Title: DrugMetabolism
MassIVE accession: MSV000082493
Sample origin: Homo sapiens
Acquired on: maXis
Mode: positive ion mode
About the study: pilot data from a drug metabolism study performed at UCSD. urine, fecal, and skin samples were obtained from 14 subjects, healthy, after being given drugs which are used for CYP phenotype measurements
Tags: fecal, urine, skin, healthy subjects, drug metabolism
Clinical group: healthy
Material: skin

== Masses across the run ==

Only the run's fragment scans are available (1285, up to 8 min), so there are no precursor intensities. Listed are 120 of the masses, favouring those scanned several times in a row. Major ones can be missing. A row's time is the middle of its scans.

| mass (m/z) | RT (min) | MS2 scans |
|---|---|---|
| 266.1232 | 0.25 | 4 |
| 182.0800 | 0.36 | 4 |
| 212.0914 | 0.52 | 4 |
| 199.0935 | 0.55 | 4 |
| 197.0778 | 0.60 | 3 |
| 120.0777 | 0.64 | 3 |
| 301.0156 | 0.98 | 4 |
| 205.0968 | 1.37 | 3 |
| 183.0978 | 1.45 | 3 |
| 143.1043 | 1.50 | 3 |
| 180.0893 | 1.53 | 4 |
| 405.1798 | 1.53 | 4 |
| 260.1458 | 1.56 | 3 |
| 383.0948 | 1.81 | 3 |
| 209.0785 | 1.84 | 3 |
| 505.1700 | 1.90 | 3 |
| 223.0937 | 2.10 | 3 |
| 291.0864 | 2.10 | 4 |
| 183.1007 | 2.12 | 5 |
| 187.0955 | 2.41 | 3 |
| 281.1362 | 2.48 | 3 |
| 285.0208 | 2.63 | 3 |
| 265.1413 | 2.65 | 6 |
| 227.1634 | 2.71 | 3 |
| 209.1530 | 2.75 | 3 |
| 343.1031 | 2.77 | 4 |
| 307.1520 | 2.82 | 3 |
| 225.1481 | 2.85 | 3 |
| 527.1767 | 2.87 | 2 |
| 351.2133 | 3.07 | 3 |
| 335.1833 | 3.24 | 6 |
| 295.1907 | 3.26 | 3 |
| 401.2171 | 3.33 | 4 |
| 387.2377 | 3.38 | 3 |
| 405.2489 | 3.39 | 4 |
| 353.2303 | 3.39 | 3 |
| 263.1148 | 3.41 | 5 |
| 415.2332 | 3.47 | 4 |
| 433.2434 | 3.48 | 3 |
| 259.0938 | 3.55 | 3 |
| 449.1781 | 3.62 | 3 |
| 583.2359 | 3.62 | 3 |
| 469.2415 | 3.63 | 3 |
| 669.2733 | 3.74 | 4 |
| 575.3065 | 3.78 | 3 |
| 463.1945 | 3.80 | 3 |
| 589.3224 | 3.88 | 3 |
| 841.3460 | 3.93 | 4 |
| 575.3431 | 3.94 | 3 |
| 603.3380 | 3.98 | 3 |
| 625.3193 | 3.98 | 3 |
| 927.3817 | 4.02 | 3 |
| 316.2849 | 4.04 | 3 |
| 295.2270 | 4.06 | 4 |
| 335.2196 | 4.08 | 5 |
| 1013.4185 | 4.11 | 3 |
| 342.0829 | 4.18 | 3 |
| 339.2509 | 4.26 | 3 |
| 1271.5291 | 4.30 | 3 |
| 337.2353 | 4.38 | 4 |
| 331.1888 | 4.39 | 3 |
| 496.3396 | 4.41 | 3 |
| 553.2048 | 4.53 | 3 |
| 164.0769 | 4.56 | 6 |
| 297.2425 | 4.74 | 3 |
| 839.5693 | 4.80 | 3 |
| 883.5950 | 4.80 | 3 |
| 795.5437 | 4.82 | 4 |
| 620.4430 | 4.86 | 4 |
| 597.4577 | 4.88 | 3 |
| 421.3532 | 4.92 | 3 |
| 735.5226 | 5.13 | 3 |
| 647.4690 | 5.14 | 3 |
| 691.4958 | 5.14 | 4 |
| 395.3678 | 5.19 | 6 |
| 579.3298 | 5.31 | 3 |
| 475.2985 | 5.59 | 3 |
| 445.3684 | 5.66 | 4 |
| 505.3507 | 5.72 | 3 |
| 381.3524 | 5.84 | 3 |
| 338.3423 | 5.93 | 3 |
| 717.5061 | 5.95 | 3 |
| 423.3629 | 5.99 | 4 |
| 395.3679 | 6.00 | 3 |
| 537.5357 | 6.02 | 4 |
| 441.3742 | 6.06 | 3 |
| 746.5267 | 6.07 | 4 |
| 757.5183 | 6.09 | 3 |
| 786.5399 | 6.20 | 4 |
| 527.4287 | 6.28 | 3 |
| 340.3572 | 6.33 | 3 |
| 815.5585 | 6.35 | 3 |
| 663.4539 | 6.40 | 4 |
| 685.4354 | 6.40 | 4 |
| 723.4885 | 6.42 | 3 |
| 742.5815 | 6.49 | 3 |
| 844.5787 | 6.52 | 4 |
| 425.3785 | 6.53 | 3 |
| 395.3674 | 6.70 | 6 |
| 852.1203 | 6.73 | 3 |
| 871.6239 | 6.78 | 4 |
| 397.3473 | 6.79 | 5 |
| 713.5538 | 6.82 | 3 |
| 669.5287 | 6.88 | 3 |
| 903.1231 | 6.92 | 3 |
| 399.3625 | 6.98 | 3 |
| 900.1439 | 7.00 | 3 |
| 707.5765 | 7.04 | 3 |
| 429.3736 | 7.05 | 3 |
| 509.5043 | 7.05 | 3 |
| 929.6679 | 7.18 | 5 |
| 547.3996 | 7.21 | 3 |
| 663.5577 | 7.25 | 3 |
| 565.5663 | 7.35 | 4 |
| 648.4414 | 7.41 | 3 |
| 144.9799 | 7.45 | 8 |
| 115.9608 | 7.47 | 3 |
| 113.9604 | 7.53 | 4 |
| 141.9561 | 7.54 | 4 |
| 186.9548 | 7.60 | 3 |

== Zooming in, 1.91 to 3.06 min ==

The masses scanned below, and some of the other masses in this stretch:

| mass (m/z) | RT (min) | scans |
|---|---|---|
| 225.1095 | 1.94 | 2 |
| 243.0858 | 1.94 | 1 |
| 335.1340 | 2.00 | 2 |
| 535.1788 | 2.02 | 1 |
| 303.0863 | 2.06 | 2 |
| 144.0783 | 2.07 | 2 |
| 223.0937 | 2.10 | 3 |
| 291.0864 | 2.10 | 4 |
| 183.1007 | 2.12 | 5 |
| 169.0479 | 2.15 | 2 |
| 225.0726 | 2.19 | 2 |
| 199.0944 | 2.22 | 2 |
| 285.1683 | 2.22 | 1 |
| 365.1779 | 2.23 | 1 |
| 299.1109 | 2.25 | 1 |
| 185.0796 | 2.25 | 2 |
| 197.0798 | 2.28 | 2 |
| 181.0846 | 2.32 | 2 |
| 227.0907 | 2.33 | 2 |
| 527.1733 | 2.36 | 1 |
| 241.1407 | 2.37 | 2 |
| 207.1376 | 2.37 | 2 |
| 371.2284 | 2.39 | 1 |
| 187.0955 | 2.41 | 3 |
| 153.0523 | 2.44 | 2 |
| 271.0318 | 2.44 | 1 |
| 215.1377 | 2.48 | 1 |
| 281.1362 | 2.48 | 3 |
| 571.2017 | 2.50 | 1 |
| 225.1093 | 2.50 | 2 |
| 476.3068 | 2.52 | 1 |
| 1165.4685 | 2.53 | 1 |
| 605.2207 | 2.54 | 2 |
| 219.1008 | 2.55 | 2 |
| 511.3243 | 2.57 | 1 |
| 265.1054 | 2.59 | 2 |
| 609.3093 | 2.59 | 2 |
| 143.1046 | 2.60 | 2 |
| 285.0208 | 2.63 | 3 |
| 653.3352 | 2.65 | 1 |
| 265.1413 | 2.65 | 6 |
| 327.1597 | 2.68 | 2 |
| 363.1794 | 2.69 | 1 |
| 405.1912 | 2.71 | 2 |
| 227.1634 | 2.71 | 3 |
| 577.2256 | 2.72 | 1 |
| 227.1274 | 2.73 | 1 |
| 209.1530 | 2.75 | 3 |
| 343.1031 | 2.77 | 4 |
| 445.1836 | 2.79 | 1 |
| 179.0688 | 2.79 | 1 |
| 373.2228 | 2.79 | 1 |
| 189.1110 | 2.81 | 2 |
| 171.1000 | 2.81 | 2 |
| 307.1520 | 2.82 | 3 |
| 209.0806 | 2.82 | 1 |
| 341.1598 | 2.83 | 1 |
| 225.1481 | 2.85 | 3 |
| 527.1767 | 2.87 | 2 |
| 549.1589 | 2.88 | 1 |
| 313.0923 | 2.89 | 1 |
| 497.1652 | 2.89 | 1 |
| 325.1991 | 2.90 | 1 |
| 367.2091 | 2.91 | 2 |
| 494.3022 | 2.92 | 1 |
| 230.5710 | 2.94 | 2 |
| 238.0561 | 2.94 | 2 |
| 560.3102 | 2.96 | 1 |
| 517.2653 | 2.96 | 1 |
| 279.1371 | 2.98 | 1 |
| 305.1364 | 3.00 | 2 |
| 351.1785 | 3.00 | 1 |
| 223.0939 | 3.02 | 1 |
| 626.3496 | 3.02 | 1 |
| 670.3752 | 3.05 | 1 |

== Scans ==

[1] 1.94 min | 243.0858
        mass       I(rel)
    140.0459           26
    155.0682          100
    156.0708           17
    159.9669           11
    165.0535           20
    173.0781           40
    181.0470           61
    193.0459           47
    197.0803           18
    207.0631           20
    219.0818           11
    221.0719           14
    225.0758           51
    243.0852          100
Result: Composition C11H15O6+; not identified further.
Possible structures for C11H14O6 [M+H]+ (probability): 2,3-dihydroxy-1-(4-hydroxy-3,5-dimethoxyphenyl)propan-1-one, COc1cc(C(=O)C(O)CO)cc(OC)c1O 0.33; COc1cc(C(=O)C(O)CO)cc(CO)c1O 0.09; 4-hydroxy-2-(2-hydroxyethyl)-3,5-dimethoxybenzoic acid, COc1cc(C(=O)O)c(CCO)c(OC)c1O 0.05; not listed 0.53
Assigned peaks: 155.0682: C8H11O3+ (loss of C3H4O3); 165.0535: C9H9O3+ (loss of C2H6O3); 181.0470: C9H9O4+ (loss of C2H6O2); 197.0803: C10H13O4+ (loss of CH2O2); 207.0631: C11H11O4+ (loss of 2 H2O); 225.0758: C11H13O5+ (loss of H2O); 243.0852: C11H15O6+ precursor

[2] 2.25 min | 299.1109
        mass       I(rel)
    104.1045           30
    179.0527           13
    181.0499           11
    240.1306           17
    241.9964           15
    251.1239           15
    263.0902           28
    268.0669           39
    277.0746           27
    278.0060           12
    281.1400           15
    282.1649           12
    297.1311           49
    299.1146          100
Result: Precursor loses CH5N to 268.0669, 2 H2O to 263.0902.

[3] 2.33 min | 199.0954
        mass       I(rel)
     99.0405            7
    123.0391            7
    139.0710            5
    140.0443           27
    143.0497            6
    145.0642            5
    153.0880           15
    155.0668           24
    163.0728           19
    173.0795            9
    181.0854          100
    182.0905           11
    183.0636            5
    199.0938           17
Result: Tentative composition C10H15O4+.
Assigned peaks: 145.0642: C10H9O+ (loss of 3 H2O); 173.0795: C8H13O4+ (loss of C2H2); 181.0854: C10H13O3+ (loss of H2O); 183.0636: C9H11O4+ (loss of CH4); 199.0938: C10H15O4+ precursor

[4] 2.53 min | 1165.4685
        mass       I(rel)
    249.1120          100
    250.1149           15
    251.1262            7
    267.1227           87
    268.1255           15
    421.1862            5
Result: Composition C56H77O26+; not identified further. Class: Lignan glycosides.
Assigned peaks: 249.1120: C14H17O4+; 251.1262: C14H19O4+; 267.1227: C14H19O5+

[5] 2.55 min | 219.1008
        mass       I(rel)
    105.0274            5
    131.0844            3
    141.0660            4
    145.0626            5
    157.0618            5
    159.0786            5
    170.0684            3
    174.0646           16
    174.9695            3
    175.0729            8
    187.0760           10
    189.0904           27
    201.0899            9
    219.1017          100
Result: Composition C13H15O3+; not identified further.
Possible structures for C13H16O4 [M+H-H2O]+ (probability): CC(=O)c1ccc2c(c1)C(O)C(C(C)(C)O)O2 0.20; not listed 0.80
Assigned peaks: 131.0844: C10H11+ (loss of C3H4O3); 145.0626: C10H9O+ (loss of C3H6O2); 159.0786: C11H11O+ (loss of C2H4O2); 175.0729: C11H11O2+ (loss of C2H4O); 187.0760: C12H11O2+ (loss of CH4O); 189.0904: C12H13O2+ (loss of CH2O); 201.0899: C13H13O2+ (loss of H2O); 219.1017: C13H15O3+ precursor

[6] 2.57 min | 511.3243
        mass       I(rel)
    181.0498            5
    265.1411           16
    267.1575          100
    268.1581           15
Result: Composition C26H48NaO8+; not identified further.
Assigned peaks: 181.0498: C9H9O4+

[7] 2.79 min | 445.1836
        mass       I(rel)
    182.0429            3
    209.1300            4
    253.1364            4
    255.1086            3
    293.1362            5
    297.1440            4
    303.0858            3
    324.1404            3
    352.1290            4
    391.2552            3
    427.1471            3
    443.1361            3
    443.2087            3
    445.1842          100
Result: Composition C22H30NaO8+; not identified further. This ion alone may not settle the call.

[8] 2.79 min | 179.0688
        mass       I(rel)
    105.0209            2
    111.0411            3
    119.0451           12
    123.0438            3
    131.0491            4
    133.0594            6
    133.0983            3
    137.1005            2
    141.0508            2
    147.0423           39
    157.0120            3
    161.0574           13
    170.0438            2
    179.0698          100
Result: [M+H]+ of C10H10O3; probably Coniferyl aldehyde, COc1cc(C=CC=O)ccc1O or a near isomer. Class: Phenols. This scan alone may not settle the call.
Possible structures for C10H10O3 [M+H]+ (probability): Coniferyl aldehyde, COc1cc(C=CC=O)ccc1O 0.45; 3-(3-hydroxy-4-methoxyphenyl)prop-2-enal, COc1ccc(C=CC=O)cc1O 0.07; 3-(2-hydroxy-3-methoxyphenyl)prop-2-enal, COc1cccc(C=CC=O)c1O 0.04; not listed 0.44
Assigned peaks: 123.0438: C7H7O2+ (loss of C3H4O); 131.0491: C9H7O+ (loss of CH4O2); 147.0423: C9H7O2+ (loss of CH4O); 161.0574: C10H9O2+ (loss of H2O); 179.0698: C10H11O3+ precursor

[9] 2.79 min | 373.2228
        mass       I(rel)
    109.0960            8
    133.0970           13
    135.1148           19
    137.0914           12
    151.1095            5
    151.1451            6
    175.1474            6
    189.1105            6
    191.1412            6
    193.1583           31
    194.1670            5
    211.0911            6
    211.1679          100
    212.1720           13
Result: Tentatively CC1=C(CCC(C)OC2OC(CO)C(O)C(O)C2O)C(C)(C)CC(=O)C1 or a related isomer (C19H32O7, [M+H]+). Class: Fatty Acyls.
Assigned peaks: 135.1148: C10H15+; 151.1095: C10H15O+; 175.1474: C13H19+; 189.1105: C9H17O4+; 191.1412: C13H19O+; 193.1583: C13H21O+; 211.1679: C13H23O2+

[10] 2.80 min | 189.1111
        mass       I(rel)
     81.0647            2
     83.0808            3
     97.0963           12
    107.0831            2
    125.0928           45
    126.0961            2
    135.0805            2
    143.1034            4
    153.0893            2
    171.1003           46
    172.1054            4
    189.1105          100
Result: Level 2: Azelaic acid | C9H16O4 | [M+H]+ | O=C(O)CCCCCCCC(=O)O In shorthand, FA 9:1;O2. (Fatty Acyls).
Assigned peaks: 135.0805: C9H11O+ (loss of 3 H2O); 153.0893: C9H13O2+ (loss of 2 H2O); 171.1003: C9H15O3+ (loss of H2O); 189.1105: C9H17O4+ precursor

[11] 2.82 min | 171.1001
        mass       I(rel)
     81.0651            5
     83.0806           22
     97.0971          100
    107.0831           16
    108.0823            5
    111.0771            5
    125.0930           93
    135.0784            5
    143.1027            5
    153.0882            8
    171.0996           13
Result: Appears at about the same time as scan 10, and together they fit one molecule, C9H16O4, as [M+H]+ there and [M+H-H2O]+ here. The ion is then C9H15O3+.

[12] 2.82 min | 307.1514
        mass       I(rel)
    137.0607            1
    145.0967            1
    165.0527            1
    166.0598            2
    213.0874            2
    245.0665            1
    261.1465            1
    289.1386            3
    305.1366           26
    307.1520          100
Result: Tentative composition C15H24NaO5+.

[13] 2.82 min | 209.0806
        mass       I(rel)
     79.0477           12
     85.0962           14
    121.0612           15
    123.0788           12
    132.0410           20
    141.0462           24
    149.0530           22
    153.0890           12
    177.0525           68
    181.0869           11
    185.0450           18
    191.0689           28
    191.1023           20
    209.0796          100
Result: Composition C11H13O4+; not identified further.

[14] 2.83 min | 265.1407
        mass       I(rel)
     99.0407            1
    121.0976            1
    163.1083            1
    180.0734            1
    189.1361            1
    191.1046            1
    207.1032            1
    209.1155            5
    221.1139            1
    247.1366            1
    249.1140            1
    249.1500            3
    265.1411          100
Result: Tentative composition C15H21O4+. This scan alone may not settle the call.

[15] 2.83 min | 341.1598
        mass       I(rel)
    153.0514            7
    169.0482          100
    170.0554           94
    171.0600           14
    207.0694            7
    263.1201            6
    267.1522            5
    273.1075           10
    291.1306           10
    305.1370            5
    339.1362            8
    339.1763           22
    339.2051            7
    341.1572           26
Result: C17H25O7+; most likely C17H24O7 as [M+H]+. No structure assigned. This scan alone may not settle the call.
Assigned peaks: 169.0482: C8H9O4+; 305.1370: C17H21O5+ (loss of 2 H2O); 341.1572: C17H25O7+ precursor

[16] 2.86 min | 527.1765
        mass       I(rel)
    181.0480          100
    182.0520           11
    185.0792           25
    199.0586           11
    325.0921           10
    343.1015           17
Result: Tentatively COc1cc(C(=O)OCC2OC(Oc3cc(OC)c(OC)c(OC)c3)C(O)C(O)C2O)cc(OC)c1O or a related isomer (C24H30O13, [M+H]+). Class: Tannins.
Possible structures for C24H30O13 [M+H]+ (probability): COc1cc(C(=O)OCC2OC(Oc3cc(OC)c(OC)c(OC)c3)C(O)C(O)C2O)cc(OC)c1O 0.12; COc1cc(OC)c(OC2OC(COC(=O)c3cc(OC)c(O)c(OC)c3)C(O)C(O)C2O)c(OC)c1 (in silico) 0.04; not listed 0.84
Assigned peaks: 181.0480: C9H9O4+; 185.0792: C9H13O4+; 199.0586: C9H11O5+; 325.0921: C15H17O8+; 343.1015: C15H19O9+

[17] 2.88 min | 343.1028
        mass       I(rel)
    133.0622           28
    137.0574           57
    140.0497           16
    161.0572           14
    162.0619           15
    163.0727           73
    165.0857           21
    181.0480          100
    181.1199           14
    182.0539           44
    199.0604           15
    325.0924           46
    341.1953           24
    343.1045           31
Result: Tentative composition C15H19O9+. This scan alone may not settle the call.

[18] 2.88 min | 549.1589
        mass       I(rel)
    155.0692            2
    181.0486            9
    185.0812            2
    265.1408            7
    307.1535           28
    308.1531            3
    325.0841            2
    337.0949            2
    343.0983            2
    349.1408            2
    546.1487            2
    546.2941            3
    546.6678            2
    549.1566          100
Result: Appears at about the same time as scan 16, and together they fit one molecule, C24H30O13, as [M+H]+ there and [M+Na]+ here. The ion is then C24H30NaO13+.
Assigned peaks: 155.0692: C8H11O3+; 181.0486: C9H9O4+; 185.0812: C9H13O4+; 337.0949: C9H21O13+; 549.1566: C24H30NaO13+ precursor

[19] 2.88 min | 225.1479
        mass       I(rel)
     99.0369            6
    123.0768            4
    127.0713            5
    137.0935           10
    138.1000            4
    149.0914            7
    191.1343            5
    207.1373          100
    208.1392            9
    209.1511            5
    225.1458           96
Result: C13H21O3+; most likely C13H20O3 as [M+H]+. No structure assigned. This scan alone may not settle the call.
Assigned peaks: 207.1373: C13H19O2+ (loss of H2O); 225.1458: C13H21O3+ precursor

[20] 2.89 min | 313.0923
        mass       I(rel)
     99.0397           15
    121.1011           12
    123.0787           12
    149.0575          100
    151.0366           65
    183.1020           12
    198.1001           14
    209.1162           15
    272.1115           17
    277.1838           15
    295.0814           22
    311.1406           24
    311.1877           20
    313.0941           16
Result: Precursor loses H2O to 295.0814. By mass alone: 121.1011 C9H13+.

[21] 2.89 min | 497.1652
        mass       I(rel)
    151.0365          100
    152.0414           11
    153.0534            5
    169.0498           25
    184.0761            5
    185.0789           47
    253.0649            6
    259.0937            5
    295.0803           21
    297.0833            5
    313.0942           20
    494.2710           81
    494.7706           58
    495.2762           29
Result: Tentative composition C23H29O12+. Much of the strong signal is not assigned to this ion.

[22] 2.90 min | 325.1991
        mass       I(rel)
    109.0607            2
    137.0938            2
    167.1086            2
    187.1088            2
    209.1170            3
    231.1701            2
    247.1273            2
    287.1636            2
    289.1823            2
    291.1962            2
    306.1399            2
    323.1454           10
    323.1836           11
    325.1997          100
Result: Tentative composition C16H30NaO5+. This scan alone may not settle the call.

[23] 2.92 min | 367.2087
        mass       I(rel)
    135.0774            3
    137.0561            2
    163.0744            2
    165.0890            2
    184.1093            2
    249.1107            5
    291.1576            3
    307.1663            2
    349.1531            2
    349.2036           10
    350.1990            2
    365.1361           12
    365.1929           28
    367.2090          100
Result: Tentative composition C20H31O6+. This scan alone may not settle the call.

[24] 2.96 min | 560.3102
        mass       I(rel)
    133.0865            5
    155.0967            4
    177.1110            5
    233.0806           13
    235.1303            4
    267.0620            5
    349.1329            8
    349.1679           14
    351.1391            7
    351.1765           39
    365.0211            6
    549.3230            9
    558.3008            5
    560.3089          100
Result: Tentative composition C27H46NO11+. This scan alone may not settle the call.
Assigned peaks: 133.0865: C6H13O3+; 177.1110: C8H17O4+; 233.0806: C13H13O4+; 235.1303: C14H19O3+; 267.0620: C16H11O4+; 351.1765: C19H27O6+; 560.3089: C27H46NO11+ precursor

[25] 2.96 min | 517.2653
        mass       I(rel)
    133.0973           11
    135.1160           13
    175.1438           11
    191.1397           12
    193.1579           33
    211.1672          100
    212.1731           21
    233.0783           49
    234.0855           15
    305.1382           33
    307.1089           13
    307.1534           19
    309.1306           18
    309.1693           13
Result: Tentative composition C25H41O11+.
Possible structures for C25H40O11 [M+H]+ (probability): CC1=CC(=O)CC(C)(C)C1CCC(C)OC1OC(CO)C(O)C(OC(=O)CC(C)(O)CC(=O)O)C1O 0.10; CC1=CC(=O)CC(C)(C)C1CCC(C)OC1OC(COC2OC(C)C(O)C(O)C2=O)C(O)C(O)C1O (in silico) 0.04; not listed 0.86
Assigned peaks: 135.1160: C10H15+; 193.1579: C13H21O+; 211.1672: C13H23O2+; 233.0783: C13H13O4+; 307.1534: C17H23O5+; 309.1306: C16H21O6+; 309.1693: C17H25O5+

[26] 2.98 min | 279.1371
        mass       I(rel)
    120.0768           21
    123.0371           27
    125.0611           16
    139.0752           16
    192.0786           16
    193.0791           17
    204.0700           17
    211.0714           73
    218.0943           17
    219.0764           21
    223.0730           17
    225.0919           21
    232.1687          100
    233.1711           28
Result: Tentative composition C19H19O2+. This scan alone may not settle the call. Much of the strong signal is not assigned to this ion.

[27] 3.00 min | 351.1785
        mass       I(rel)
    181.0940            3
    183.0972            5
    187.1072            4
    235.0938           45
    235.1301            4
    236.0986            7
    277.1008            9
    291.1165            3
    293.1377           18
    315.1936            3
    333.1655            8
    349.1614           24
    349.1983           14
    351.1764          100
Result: Precursor loses H2O to 333.1655. Tentative formulas, best first: C17H28NaO6+, score 0.13.

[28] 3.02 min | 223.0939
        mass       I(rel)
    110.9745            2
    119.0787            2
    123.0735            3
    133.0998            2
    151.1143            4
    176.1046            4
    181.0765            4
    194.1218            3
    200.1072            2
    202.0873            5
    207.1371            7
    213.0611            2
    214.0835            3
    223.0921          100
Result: Tentative composition C10H16NaO4+. The call may need more than this one scan.

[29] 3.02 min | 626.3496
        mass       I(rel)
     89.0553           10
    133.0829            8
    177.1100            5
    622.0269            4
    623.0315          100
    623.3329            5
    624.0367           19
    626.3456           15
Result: Tentative composition C32H52NO11+. This scan alone may not settle the call. Much of the strong signal is not assigned to this ion.

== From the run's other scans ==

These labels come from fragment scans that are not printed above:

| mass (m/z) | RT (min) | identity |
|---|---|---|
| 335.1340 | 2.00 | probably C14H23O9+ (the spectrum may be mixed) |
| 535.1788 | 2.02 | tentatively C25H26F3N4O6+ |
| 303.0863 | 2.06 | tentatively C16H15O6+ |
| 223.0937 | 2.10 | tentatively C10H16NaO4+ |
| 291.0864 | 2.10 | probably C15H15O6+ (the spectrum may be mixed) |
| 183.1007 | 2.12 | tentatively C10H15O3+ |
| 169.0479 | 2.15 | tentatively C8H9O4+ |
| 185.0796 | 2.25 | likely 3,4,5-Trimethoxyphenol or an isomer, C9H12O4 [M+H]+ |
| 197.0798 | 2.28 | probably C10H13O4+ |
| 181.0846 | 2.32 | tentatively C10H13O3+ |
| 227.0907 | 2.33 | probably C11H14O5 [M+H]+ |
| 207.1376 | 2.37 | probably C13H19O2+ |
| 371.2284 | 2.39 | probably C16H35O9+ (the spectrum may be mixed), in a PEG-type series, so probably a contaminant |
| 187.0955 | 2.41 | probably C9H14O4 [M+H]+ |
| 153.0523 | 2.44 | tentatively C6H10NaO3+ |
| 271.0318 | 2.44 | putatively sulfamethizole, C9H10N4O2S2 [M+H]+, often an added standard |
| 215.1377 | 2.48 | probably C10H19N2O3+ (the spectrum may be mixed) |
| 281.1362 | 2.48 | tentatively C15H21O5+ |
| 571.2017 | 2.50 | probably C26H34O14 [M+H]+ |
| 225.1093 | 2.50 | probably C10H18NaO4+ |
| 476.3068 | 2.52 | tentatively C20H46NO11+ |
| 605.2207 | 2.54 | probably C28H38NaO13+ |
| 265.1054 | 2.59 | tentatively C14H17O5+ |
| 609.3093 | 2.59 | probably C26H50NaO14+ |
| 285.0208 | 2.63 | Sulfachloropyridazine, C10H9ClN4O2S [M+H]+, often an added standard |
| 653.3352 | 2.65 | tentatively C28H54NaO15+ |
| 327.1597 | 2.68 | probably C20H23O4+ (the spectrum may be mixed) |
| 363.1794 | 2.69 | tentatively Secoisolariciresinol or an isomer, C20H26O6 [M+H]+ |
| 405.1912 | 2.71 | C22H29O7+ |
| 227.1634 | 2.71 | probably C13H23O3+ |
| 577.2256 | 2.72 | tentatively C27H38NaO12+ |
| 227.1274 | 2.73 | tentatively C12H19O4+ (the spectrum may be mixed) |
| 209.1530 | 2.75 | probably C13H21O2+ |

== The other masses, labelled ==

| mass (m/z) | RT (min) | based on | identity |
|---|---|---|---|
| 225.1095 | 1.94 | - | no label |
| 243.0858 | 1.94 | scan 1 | C11H15O6+ |
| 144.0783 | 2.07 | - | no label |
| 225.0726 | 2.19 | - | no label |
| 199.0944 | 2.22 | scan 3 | tentatively C10H15O4+ |
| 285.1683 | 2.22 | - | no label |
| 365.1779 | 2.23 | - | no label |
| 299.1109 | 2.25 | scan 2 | no label |
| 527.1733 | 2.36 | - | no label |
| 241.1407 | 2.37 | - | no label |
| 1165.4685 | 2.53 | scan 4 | C56H77O26+ |
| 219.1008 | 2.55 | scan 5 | C13H15O3+ |
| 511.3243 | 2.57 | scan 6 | C26H48NaO8+ |
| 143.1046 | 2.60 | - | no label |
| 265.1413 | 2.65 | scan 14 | tentatively C15H21O4+ |
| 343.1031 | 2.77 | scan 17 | tentatively C15H19O9+ |
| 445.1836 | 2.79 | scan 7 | probably C22H30NaO8+ |
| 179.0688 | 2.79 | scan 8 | likely Coniferyl aldehyde or an isomer, C10H10O3 [M+H]+ |
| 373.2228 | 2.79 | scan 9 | tentatively CC1=C(CCC(C)OC2OC(CO)C(O)C(O)C2O)C(C)(C)CC(=O)C1 or an isomer, C19H32O7 [M+H]+ |
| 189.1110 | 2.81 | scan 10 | putatively Azelaic acid, C9H16O4 [M+H]+ |
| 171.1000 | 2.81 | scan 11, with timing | probably [M+H-H2O]+ of the molecule that gives 189.1110 (putatively Azelaic acid) |
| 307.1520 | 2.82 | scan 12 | tentatively C15H24NaO5+ |
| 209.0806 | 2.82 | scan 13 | probably C11H13O4+ |
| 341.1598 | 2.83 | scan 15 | probably C17H24O7 [M+H]+ |
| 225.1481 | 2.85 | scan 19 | probably C13H20O3 [M+H]+ |
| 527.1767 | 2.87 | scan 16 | tentatively COc1cc(C(=O)OCC2OC(Oc3cc(OC)c(OC)c(OC)c3)C(O)C(O)C2O)cc(OC)c1O or an isomer, C24H30O13 [M+H]+ |
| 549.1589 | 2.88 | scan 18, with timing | probably [M+Na]+ of the molecule that gives 527.1767 (C24H30O13) |
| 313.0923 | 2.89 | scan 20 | no label |
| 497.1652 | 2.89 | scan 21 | tentatively C23H29O12+ (the spectrum may be mixed) |
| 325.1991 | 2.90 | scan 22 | tentatively C16H30NaO5+ |
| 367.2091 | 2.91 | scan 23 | tentatively C20H31O6+ |
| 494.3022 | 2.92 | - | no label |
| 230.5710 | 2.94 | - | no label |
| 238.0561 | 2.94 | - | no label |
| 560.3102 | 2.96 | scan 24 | tentatively C27H46NO11+, in a PEG-type series, so probably a contaminant |
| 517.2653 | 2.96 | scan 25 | tentatively C25H41O11+ |
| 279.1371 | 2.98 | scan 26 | tentatively C19H19O2+ (the spectrum may be mixed) |
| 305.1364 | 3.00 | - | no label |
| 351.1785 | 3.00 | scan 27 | no label |
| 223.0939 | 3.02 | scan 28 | tentatively C10H16NaO4+ |
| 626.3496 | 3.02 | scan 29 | tentatively C32H52NO11+ (the spectrum may be mixed), in a PEG-type series, so probably a contaminant |
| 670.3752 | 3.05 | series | likely an ethoxylated polymer, one of a series 44.026 Da apart in neutral mass |

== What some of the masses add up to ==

- At 2.81 min, 2 masses probably come from one molecule, putatively Azelaic acid (C9H16O4): 189.1110 [M+H]+ and 171.1000 [M+H-H2O]+.
- At 2.87 min, 2 masses probably come from one molecule, tentatively COc1cc(C(=O)OCC2OC(Oc3cc(OC)c(OC)c(OC)c3)C(O)C(O)C2O)cc(OC)c1O or an isomer (C24H30O13): 527.1767 [M+H]+ and 549.1589 [M+Na]+.